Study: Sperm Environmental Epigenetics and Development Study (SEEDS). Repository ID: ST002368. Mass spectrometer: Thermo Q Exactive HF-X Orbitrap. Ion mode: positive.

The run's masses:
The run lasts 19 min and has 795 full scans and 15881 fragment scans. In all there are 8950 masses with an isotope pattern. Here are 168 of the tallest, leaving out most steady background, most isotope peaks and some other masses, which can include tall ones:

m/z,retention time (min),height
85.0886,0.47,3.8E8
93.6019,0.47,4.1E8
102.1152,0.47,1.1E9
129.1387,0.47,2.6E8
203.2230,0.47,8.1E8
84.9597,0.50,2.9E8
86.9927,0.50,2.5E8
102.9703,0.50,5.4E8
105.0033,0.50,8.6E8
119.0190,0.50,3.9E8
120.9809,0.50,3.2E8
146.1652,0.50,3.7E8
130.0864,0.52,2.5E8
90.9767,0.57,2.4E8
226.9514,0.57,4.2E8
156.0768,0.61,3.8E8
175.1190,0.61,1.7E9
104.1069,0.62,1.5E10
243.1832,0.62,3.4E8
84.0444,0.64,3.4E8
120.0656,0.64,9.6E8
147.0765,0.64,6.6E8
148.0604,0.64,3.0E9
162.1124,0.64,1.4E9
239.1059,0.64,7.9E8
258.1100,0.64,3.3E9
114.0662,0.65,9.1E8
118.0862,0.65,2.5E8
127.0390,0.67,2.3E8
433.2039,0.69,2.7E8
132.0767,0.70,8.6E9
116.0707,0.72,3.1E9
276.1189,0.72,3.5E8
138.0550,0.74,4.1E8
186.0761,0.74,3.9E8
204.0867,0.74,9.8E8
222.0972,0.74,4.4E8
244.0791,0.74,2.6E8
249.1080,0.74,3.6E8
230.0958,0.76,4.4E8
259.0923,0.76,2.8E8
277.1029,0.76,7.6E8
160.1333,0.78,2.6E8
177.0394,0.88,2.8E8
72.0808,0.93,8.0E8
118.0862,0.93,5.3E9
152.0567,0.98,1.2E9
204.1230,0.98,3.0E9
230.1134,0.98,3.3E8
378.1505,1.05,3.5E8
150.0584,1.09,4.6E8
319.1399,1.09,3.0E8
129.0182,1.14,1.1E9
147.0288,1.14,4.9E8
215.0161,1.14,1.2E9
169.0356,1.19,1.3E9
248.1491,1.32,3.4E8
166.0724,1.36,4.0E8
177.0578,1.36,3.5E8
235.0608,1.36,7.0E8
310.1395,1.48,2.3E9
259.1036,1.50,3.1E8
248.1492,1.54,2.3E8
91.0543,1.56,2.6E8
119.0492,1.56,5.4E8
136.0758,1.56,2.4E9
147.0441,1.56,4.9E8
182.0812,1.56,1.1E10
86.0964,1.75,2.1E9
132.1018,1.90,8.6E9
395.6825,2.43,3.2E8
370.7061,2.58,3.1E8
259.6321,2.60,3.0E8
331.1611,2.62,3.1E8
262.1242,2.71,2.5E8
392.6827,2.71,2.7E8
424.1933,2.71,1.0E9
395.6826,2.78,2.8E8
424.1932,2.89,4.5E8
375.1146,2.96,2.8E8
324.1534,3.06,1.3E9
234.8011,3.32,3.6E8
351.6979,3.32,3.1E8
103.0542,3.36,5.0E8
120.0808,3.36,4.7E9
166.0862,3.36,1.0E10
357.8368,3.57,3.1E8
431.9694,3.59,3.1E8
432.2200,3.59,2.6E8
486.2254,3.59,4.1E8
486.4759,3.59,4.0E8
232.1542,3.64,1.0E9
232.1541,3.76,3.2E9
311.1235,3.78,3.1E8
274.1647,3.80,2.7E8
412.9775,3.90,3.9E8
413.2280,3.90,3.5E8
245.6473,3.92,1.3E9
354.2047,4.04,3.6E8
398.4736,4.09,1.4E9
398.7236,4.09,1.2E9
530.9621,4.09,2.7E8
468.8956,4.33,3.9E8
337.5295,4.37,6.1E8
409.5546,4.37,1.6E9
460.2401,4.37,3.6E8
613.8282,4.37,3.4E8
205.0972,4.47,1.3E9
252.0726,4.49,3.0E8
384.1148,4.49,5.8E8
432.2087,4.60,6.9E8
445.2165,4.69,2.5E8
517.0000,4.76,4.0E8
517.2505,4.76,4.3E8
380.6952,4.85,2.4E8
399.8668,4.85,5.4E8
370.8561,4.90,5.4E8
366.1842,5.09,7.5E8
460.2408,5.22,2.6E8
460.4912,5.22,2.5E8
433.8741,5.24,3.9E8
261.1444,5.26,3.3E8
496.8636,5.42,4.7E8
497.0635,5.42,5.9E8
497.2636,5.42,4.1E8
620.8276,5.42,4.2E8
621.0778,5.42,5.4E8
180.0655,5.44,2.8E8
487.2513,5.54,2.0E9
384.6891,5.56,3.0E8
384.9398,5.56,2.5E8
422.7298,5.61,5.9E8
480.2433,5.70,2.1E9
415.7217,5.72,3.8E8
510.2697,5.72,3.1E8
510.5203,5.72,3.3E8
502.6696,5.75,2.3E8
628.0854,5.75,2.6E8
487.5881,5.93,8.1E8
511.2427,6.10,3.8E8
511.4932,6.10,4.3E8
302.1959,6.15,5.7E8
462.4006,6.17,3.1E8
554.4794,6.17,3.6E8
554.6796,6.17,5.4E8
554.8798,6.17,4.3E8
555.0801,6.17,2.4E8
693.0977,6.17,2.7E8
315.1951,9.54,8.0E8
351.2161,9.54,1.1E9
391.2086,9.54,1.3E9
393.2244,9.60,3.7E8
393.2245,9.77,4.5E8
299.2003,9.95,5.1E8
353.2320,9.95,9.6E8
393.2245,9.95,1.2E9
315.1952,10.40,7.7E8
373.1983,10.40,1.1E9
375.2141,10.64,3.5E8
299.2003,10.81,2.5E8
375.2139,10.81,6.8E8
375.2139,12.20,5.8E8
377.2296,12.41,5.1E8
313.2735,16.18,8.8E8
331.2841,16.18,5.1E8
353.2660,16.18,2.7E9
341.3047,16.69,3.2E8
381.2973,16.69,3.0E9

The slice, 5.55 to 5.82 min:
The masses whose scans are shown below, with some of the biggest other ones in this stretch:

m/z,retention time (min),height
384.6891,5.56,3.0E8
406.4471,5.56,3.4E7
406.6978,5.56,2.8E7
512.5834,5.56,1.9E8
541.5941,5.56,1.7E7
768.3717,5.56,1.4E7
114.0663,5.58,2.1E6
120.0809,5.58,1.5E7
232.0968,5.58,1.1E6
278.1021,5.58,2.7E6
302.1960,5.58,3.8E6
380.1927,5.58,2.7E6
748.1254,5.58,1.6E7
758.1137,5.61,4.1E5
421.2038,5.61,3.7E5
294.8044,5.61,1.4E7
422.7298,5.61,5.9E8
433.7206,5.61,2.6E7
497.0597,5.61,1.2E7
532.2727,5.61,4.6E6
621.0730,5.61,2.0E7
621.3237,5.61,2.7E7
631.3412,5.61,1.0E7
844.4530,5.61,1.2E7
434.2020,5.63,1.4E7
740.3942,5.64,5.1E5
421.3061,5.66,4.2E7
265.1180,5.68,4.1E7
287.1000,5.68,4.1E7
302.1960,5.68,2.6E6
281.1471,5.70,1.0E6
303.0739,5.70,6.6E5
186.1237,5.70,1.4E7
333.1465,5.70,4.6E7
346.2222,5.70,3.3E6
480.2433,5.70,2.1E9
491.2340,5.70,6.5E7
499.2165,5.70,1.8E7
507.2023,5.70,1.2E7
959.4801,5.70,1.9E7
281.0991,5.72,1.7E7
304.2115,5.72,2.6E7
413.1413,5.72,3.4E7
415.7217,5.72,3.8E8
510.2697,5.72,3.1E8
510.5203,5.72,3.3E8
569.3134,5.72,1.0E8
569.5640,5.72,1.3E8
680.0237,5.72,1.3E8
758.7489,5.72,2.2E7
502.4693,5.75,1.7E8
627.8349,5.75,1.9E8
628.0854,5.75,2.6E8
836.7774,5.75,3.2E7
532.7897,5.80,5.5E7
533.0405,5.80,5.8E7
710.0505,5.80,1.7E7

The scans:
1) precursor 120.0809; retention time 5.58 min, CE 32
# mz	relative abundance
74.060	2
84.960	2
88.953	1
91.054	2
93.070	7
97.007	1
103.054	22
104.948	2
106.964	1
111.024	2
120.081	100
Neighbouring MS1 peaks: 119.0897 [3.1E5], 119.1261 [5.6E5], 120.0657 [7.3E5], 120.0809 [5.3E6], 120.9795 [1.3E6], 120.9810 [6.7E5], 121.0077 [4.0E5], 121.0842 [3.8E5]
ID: Composition C8H10N+; not identified further. (p = 1.00).
Fragment ions:
- 91.054 C7H7+
- 93.070 C7H9+
- 103.054 C8H7+
- 120.081 precursor

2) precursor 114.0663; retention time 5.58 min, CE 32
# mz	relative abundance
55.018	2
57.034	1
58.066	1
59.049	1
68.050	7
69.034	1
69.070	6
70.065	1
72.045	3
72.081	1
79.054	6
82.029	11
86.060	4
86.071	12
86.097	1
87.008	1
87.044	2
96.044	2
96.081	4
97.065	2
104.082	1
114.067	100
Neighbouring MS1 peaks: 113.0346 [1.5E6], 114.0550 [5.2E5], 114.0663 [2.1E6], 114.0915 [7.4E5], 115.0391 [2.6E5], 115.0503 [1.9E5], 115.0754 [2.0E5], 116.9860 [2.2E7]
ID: Likely Creatinine, CN1CC(=O)NC1=N or a close isomer (C4H7N3O, [M+H]+).

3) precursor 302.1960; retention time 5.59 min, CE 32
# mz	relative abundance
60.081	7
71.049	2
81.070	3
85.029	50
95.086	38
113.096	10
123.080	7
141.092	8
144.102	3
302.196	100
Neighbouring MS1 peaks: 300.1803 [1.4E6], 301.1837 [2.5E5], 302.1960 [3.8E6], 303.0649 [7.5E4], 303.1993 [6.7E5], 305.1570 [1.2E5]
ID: CAR 8:1;O, C15H27NO5, [M+H]+; acylcarnitine by its class-specific fragments.
Fragment ions:
- 60.081 C3H10N+
- 71.049 C4H7O+
- 81.070 C6H9+
- 85.029 C4H5O2+
- 95.086 C7H11+
- 113.096 C7H13O+
- 123.080 C8H11O+
- 141.092 C8H13O2+
- 144.102 C7H14NO2+
- 302.196 precursor

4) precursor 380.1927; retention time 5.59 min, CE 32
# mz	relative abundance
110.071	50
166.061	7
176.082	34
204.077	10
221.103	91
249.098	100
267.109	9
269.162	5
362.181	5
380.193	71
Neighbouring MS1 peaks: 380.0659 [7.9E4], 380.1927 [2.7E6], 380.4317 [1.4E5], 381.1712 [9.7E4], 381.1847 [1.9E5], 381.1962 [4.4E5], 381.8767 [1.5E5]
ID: Likely formula C17H25N5O5 ([M+H]+, ion C17H26N5O5+). (p = 0.72).
Fragment ions:
- 110.071 C5H8N3+
- 166.061 C7H8N3O2+
- 176.082 C9H10N3O+
- 204.077 C10H10N3O2+
- 221.103 C10H13N4O2+
- 249.098 C11H13N4O3+
- 267.109 C11H15N4O4+
- 362.181 C17H24N5O4+
- 380.193 precursor

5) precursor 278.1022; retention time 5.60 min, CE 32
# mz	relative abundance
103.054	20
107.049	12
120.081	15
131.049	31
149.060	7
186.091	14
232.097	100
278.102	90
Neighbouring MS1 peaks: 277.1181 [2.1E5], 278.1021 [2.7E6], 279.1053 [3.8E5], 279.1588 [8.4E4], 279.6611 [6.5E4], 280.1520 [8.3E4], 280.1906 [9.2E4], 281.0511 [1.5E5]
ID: Likely formula C14H15NO5 ([M+H]+, ion C14H16NO5+). (p = 0.86). Likely class: Carboxylic acids and derivatives.
Fragment ions:
- 103.054 C8H7+
- 107.049 C7H7O+
- 120.081 C8H10N+
- 131.049 C9H7O+
- 149.060 C9H9O2+
- 186.091 C12H12NO+
- 232.097 C13H14NO3+
- 278.102 precursor
Candidates, with the chance of each:
- O=C(O)C1CCC(=O)N1C(Cc1ccccc1)C(=O)O as [M+H]+ (in silico) 0.17
- 2-[[(1R)-1-carboxy-2-phenylethyl]amino]pentanedioic acid, O=C(O)CCC(NC(Cc1ccccc1)C(=O)O)C(=O)O as [M+H-H2O]+ 0.07
- O=C(O)C1CC(=O)N(C(Cc2ccccc2)C(=O)O)C1 as [M+H]+ 0.05
- CC(=CC(=O)O)C(=O)NC(Cc1ccccc1)C(=O)O as [M+H]+ 0.04
- other 0.67

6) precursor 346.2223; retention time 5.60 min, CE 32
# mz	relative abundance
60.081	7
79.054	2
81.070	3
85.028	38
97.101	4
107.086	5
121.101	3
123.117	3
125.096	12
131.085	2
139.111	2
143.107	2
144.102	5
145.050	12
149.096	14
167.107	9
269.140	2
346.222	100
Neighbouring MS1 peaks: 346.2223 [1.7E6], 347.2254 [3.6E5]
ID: CAR 10:1;O2, C17H31NO6, [M+H]+; acylcarnitine by its class-specific fragments.
Fragment ions:
- 60.081 C3H10N+
- 79.054 C6H7+
- 81.070 C6H9+
- 85.028 C4H5O2+
- 97.101 C7H13+
- 107.086 C8H11+
- 121.101 C9H13+
- 123.117 C9H15+
- 125.096 C8H13O+
- 131.085 C10H11+
- 139.111 C9H15O+
- 143.107 C8H15O2+
- 144.102 C7H14NO2+
- 145.050 C6H9O4+
- 149.096 C10H13O+
- 167.107 C10H15O2+
- 346.222 precursor

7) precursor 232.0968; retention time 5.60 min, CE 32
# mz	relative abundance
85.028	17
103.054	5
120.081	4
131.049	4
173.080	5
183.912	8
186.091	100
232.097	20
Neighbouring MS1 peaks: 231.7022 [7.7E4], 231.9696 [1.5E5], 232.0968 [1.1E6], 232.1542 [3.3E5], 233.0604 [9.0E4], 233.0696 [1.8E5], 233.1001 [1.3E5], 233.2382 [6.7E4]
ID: Elutes with scan 5, which has this ion among its fragments, so it may be a piece formed before the scan. From this scan alone: Composition C13H14NO3+; not identified further. (p = 0.99). Likely class: Carboxylic acids and derivatives.
Fragment ions:
- 85.028 C4H5O2+
- 103.054 C8H7+
- 120.081 C8H10N+
- 131.049 C9H7O+
- 186.091 C12H12NO+
- 232.097 precursor

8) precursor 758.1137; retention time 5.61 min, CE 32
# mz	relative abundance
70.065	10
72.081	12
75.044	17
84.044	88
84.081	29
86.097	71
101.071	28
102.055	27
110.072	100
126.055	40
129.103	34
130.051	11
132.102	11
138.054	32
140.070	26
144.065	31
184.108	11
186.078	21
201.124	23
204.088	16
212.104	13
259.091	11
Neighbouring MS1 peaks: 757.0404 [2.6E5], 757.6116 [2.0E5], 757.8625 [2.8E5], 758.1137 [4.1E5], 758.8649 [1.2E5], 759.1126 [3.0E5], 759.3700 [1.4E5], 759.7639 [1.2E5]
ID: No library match. Formula: undetermined. Small ions: 144.065 C6H10NO3+, 132.102 C6H14NO2+, 130.051 C5H8NO3+, 129.103 C6H13N2O+, 126.055 C6H8NO2+, 110.072 C5H8N3+, 102.055 C4H8NO2+, 101.071 C4H9N2O+, 86.097 C5H12N+, 84.081 C5H10N+, 84.044 C4H6NO+, 75.044 C3H7O2+, 72.081 C4H10N+, 70.065 C4H8N+. Possible markers: 110.072 (histidine immonium), 86.097 (leucine or isoleucine immonium), 84.081 (lysine or pipecolate immonium). The spectrum may be mixed.

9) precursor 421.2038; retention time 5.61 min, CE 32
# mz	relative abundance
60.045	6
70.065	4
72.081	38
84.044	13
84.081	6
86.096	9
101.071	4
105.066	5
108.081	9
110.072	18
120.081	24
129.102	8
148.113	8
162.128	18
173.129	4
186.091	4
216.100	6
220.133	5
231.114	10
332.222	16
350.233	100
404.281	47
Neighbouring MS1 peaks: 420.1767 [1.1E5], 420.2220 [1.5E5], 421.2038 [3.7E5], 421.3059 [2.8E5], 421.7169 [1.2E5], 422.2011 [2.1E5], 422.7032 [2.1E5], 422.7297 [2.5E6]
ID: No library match. Formula: undetermined. Small ions: 162.128 C11H16N+, 148.113 C10H14N+, 129.102 C6H13N2O+, 120.081 C8H10N+, 110.072 C5H8N3+, 108.081 C7H10N+, 105.066 C3H9N2O2+, 86.096 C5H12N+, 84.081 C5H10N+, 84.044 C4H6NO+, 72.081 C4H10N+, 60.045 C2H6NO+. Possible markers: 120.081 (phenylalanine immonium), 110.072 (histidine immonium). The spectrum may be mixed.

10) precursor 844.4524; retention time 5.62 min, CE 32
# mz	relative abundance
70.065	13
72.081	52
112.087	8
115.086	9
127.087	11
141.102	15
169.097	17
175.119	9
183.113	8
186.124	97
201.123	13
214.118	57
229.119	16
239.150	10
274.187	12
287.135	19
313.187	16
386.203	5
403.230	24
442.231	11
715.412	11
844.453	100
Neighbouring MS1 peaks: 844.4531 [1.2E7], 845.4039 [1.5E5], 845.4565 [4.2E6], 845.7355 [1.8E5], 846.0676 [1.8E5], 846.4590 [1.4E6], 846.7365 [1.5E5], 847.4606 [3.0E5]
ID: Likely formula C35H61N11O13 ([M+H]+, ion C35H62N11O13+). (p = 0.93).
Fragment ions:
- 70.065 C4H8N+
- 72.081 C4H10N+
- 112.087 C5H10N3+
- 115.086 C5H11N2O+
- 127.087 C6H11N2O+
- 141.102 C7H13N2O+
- 169.097 C8H13N2O2+
- 175.119 C6H15N4O2+
- 183.113 C9H15N2O2+
- 186.124 C8H16N3O2+
- 201.123 C9H17N2O3+
- 214.118 C9H16N3O3+
- 229.119 C10H17N2O4+
- 239.150 C11H19N4O2+
- 274.187 C11H24N5O3+
- 287.135 C11H19N4O5+
- 313.187 C14H25N4O4+
- 844.453 precursor
Candidates for C35H61N11O13 [M+H]+, with the chance of each:
- CC(C)C(NC(=O)C(N)CC(N)=O)C(=O)NC(C(=O)NC(CCC(=O)O)C(=O)NC(C(=O)NC(CCCNC(=N)N)C(=O)NC(CCC(=O)O)C(=O)O)C(C)C)C(C)C (in silico) 0.13
- other 0.87

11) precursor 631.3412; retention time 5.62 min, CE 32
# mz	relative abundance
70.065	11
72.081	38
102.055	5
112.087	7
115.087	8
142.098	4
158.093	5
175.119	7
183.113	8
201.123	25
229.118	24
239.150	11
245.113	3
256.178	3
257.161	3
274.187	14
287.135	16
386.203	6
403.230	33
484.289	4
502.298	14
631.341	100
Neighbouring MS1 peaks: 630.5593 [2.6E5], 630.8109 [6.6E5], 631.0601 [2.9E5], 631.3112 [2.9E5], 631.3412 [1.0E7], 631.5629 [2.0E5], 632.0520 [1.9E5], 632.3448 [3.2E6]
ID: Likely formula C26H46N8O10 ([M+H]+, ion C26H47N8O10+). (p = 1.00).
Fragment ions:
- 70.065 C4H8N+
- 72.081 C4H10N+
- 102.055 C4H8NO2+
- 112.087 C5H10N3+
- 115.087 C5H11N2O+
- 142.098 C6H12N3O+
- 158.093 C6H12N3O2+
- 175.119 C6H15N4O2+
- 183.113 C9H15N2O2+
- 201.123 C9H17N2O3+
- 229.118 C10H17N2O4+
- 239.150 C11H19N4O2+
- 245.113 C10H17N2O5+
- 256.178 C11H22N5O2+
- 257.161 C11H21N4O3+
- 274.187 C11H24N5O3+
- 502.298 C21H40N7O7+
- 631.341 precursor
Candidates for C26H46N8O10 [M+H]+, with the chance of each:
- CC(C)C(NC(=O)C(N)CCC(=O)O)C(=O)NC(C(=O)NC(CCCNC(=N)N)C(=O)NC(CCC(=O)O)C(=O)O)C(C)C (in silico) 0.11
- other 0.89

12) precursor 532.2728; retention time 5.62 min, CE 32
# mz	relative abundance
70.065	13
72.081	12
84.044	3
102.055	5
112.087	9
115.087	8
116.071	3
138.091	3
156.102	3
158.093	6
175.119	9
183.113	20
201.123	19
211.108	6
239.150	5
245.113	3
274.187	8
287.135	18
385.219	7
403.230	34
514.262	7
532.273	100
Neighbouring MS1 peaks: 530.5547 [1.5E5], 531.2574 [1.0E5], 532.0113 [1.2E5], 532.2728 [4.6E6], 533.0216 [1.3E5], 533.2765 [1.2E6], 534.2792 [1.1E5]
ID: Likely formula C21H37N7O9 ([M+H]+, ion C21H38N7O9+). (p = 1.00). Likely class: Polypeptides.
Fragment ions:
- 70.065 C4H8N+
- 72.081 C4H10N+
- 84.044 C4H6NO+
- 102.055 C4H8NO2+
- 112.087 C5H10N3+
- 115.087 C5H11N2O+
- 116.071 C5H10NO2+
- 138.091 C8H12NO+
- 156.102 C8H14NO2+
- 158.093 C6H12N3O2+
- 175.119 C6H15N4O2+
- 183.113 C9H15N2O2+
- 201.123 C9H17N2O3+
- 211.108 C10H15N2O3+
- 245.113 C10H17N2O5+
- 274.187 C11H24N5O3+
- 403.230 C16H31N6O6+
- 514.262 C21H36N7O8+
- 532.273 precursor
Candidates for C21H37N7O9 [M+H]+, with the chance of each:
- CC(C)C(NC(=O)C(N)CCC(=O)O)C(=O)NC(CCCNC(=N)N)C(=O)NC(CCC(=O)O)C(=O)O (in silico) 0.11
- other 0.89

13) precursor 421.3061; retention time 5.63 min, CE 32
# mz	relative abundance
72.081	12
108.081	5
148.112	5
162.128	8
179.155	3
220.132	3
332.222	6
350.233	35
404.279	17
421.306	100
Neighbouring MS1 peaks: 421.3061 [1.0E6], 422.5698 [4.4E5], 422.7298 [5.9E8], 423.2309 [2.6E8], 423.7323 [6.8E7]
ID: Ion formula probably C24H41N2O4+. (p = 0.68).
Fragment ions:
- 72.081 C4H10N+
- 108.081 C7H10N+
- 148.112 C10H14N+
- 162.128 C11H16N+
- 179.155 C11H19N2+
- 220.132 C13H18NO2+
- 332.222 C20H30NO3+
- 350.233 C20H32NO4+
- 404.279 C24H38NO4+
- 421.306 precursor

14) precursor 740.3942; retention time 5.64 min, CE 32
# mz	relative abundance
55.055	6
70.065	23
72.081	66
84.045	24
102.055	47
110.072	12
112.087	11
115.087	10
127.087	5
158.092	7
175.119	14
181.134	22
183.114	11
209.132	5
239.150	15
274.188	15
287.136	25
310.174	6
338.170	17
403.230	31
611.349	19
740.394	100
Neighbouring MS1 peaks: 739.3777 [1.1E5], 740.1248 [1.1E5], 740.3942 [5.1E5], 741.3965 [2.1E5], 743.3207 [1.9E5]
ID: Best formula C41H50FN7O5 as [M+H]+; not identified further.
Fragment ions:
- 55.055 C4H7+
- 70.065 C4H8N+
- 72.081 C4H10N+
- 84.045 C4H6NO+
- 102.055 C4H8NO2+
- 112.087 C5H10N3+
- 115.087 C5H11N2O+
- 127.087 C6H11N2O+
- 175.119 C6H15N4O2+
- 209.132 C16H17+
- 239.150 C11H19N4O2+
- 274.188 C11H24N5O3+
- 287.136 C11H19N4O5+
- 403.230 C25H28FN4+
- 740.394 precursor

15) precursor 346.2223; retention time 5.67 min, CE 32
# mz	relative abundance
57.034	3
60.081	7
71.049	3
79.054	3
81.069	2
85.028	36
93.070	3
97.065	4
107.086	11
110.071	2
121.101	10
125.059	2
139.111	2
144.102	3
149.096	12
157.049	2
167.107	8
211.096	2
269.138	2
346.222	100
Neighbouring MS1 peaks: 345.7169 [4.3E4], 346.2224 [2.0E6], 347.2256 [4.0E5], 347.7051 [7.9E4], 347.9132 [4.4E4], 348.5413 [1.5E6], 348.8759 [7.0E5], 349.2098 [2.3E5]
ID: Level 3: CAR 10:1;O2 | C17H31NO6 | [M+H]+.
Fragment ions:
- 57.034 C3H5O+
- 60.081 C3H10N+
- 71.049 C4H7O+
- 79.054 C6H7+
- 81.069 C6H9+
- 85.028 C4H5O2+
- 93.070 C7H9+
- 97.065 C6H9O+
- 107.086 C8H11+
- 121.101 C9H13+
- 125.059 C7H9O2+
- 139.111 C9H15O+
- 144.102 C7H14NO2+
- 149.096 C10H13O+
- 157.049 C7H9O4+
- 167.107 C10H15O2+
- 269.138 C14H21O5+
- 346.222 precursor

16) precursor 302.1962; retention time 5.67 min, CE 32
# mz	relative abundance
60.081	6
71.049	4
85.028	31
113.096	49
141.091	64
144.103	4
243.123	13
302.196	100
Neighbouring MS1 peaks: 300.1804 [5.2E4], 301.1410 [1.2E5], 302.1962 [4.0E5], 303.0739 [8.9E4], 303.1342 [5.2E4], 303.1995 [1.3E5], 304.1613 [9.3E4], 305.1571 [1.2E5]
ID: CAR 8:1;O, C15H27NO5, [M+H]+; acylcarnitine by its class-specific fragments.
Fragment ions:
- 60.081 C3H10N+
- 71.049 C4H7O+
- 85.028 C4H5O2+
- 113.096 C7H13O+
- 141.091 C8H13O2+
- 144.103 C7H14NO2+
- 243.123 C12H19O5+
- 302.196 precursor

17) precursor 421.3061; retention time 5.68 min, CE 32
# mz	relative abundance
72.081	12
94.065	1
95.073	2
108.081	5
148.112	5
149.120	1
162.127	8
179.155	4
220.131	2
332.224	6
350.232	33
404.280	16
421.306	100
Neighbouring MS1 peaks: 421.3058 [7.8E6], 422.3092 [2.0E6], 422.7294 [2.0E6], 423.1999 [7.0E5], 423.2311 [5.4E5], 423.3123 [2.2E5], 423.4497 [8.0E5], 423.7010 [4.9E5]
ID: Ion formula probably C24H41N2O4+. (p = 0.68).
Fragment ions:
- 72.081 C4H10N+
- 94.065 C6H8N+
- 108.081 C7H10N+
- 148.112 C10H14N+
- 162.127 C11H16N+
- 179.155 C11H19N2+
- 350.232 C20H32NO4+
- 404.280 C24H38NO4+
- 421.306 precursor

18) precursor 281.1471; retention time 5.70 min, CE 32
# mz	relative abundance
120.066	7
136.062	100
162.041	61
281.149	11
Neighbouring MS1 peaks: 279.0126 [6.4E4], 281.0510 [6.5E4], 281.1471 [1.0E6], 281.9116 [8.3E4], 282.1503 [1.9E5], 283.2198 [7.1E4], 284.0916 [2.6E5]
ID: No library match. Formula: undetermined. Small ions: 162.041 C6H4N5O+, 136.062 C5H6N5+, 120.066 C4H10NO3+. Possible markers: 136.062 (protonated adenine).

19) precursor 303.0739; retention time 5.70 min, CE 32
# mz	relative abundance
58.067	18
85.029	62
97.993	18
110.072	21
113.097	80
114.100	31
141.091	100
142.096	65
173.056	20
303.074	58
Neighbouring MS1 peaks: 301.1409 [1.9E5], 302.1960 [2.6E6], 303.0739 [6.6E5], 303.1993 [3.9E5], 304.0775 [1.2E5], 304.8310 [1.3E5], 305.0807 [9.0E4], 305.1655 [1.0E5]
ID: Likely formula C13H16N2O4 ([M+K]+, ion C13H16KN2O4+). (p = 0.92). Likely class: Carboxylic acids and derivatives. This ion alone may not settle the call.
Fragment ions:
- 85.029 C4H5O2+
- 113.097 C7H13O+
- 141.091 C8H13O2+
- 173.056 C6H9N2O4+
- 303.074 precursor

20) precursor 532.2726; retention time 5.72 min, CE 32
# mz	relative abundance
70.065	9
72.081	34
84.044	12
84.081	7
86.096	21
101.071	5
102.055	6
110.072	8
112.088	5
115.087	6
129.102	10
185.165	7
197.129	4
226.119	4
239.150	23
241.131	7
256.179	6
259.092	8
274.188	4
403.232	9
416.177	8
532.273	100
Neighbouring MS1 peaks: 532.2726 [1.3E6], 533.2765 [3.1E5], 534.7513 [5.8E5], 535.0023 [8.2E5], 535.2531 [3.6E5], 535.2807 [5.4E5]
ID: Likely formula C21H37N7O9 ([M+H]+, ion C21H38N7O9+). (p = 0.96). Likely class: Polypeptides.
Fragment ions:
- 70.065 C4H8N+
- 72.081 C4H10N+
- 84.044 C4H6NO+
- 84.081 C5H10N+
- 86.096 C5H12N+
- 101.071 C4H9N2O+
- 102.055 C4H8NO2+
- 110.072 C5H8N3+
- 112.088 C5H10N3+
- 115.087 C5H11N2O+
- 129.102 C6H13N2O+
- 185.165 C10H21N2O+
- 197.129 C10H17N2O2+
- 226.119 C10H16N3O3+
- 239.150 C11H19N4O2+
- 241.131 C12H19NO4+•
- 259.092 C10H15N2O6+
- 274.188 C11H24N5O3+
- 416.177 C16H26N5O8+
- 532.273 precursor
Candidates for C21H37N7O9 [M+H]+, with the chance of each:
- CC(C)C(N)C(=O)NC(CCCNC(=N)N)C(=O)NC(CCC(=O)O)C(=O)NC(CCC(=O)O)C(=O)O (in silico) 0.13
- other 0.87

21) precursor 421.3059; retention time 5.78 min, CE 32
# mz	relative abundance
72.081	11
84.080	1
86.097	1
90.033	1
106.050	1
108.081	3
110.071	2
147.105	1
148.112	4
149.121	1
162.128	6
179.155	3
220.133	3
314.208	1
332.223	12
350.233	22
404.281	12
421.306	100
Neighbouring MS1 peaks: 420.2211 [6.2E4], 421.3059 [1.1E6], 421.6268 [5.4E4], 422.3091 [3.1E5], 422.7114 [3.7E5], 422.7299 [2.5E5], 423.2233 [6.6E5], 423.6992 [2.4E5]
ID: Ion formula probably C24H41N2O4+. (p = 0.68).
Fragment ions:
- 72.081 C4H10N+
- 84.080 C5H10N+
- 86.097 C5H12N+
- 90.033 C6H4N+
- 106.050 C3H8NO3+
- 108.081 C7H10N+
- 148.112 C10H14N+
- 162.128 C11H16N+
- 179.155 C11H19N2+
- 220.133 C13H18NO2+
- 332.223 C20H30NO3+
- 350.233 C20H32NO4+
- 404.281 C24H38NO4+
- 421.306 precursor

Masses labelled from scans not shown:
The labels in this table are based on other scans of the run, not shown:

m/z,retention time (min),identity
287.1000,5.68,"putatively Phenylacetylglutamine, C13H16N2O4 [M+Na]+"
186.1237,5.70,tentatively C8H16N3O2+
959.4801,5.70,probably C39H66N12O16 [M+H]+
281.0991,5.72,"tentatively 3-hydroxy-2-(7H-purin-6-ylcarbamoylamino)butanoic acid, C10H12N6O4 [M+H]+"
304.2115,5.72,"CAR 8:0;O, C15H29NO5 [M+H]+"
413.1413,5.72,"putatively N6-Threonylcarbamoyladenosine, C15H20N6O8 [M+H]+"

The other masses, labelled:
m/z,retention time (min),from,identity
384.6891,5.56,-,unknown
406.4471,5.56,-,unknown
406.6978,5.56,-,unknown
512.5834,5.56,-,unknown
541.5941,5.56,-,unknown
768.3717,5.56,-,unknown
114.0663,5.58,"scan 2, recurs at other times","likely Creatinine or an isomer, C4H7N3O [M+H]+ (perhaps background, or a peak's tail)"
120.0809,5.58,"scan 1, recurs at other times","C8H10N+ (perhaps background, or a peak's tail)"
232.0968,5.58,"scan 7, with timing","C13H14NO3+, probably an in-source fragment of the molecule that gives 278.1021 (C14H15NO5)"
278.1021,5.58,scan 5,probably C14H15NO5 [M+H]+
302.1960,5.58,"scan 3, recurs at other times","CAR 8:1;O, C15H27NO5 [M+H]+ (perhaps background, or a peak's tail)"
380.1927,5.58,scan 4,probably C17H25N5O5 [M+H]+
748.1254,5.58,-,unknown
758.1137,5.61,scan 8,unknown
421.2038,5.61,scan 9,unknown
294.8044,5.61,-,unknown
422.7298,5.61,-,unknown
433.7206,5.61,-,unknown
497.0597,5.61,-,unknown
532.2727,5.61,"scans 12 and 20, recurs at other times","probably C21H37N7O9 [M+H]+ (perhaps background, or a peak's tail)"
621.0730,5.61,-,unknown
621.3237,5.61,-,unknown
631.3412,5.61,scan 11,probably C26H46N8O10 [M+H]+
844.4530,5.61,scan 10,probably C35H61N11O13 [M+H]+
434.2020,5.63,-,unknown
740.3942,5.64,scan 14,probably C41H50FN7O5 [M+H]+
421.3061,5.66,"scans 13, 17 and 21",tentatively C24H41N2O4+
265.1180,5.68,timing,probably [M+H]+ of the molecule that gives 287.1000 (putatively Phenylacetylglutamine)
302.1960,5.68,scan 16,"CAR 8:1;O, C15H27NO5 [M+H]+"
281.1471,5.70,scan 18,unknown
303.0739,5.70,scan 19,probably C13H16N2O4 [M+K]+
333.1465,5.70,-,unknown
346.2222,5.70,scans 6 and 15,"CAR 10:1;O2, C17H31NO6 [M+H]+"
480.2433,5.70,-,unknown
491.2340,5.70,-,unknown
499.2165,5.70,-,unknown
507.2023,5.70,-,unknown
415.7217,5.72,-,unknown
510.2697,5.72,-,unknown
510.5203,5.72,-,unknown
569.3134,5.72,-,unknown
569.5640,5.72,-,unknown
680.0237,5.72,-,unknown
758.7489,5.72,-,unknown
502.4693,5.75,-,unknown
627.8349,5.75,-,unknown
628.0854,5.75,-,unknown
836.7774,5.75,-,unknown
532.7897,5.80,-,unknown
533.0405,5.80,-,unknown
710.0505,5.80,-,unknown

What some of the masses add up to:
- At 5.58 min, 2 masses probably come from one molecule, C14H15NO5: 278.1021 [M+H]+ and 232.0968 fragment.
- At 5.68 min, 2 masses probably come from one molecule, putatively Phenylacetylglutamine (C13H16N2O4): 287.1000 [M+Na]+ and 265.1180 [M+H]+.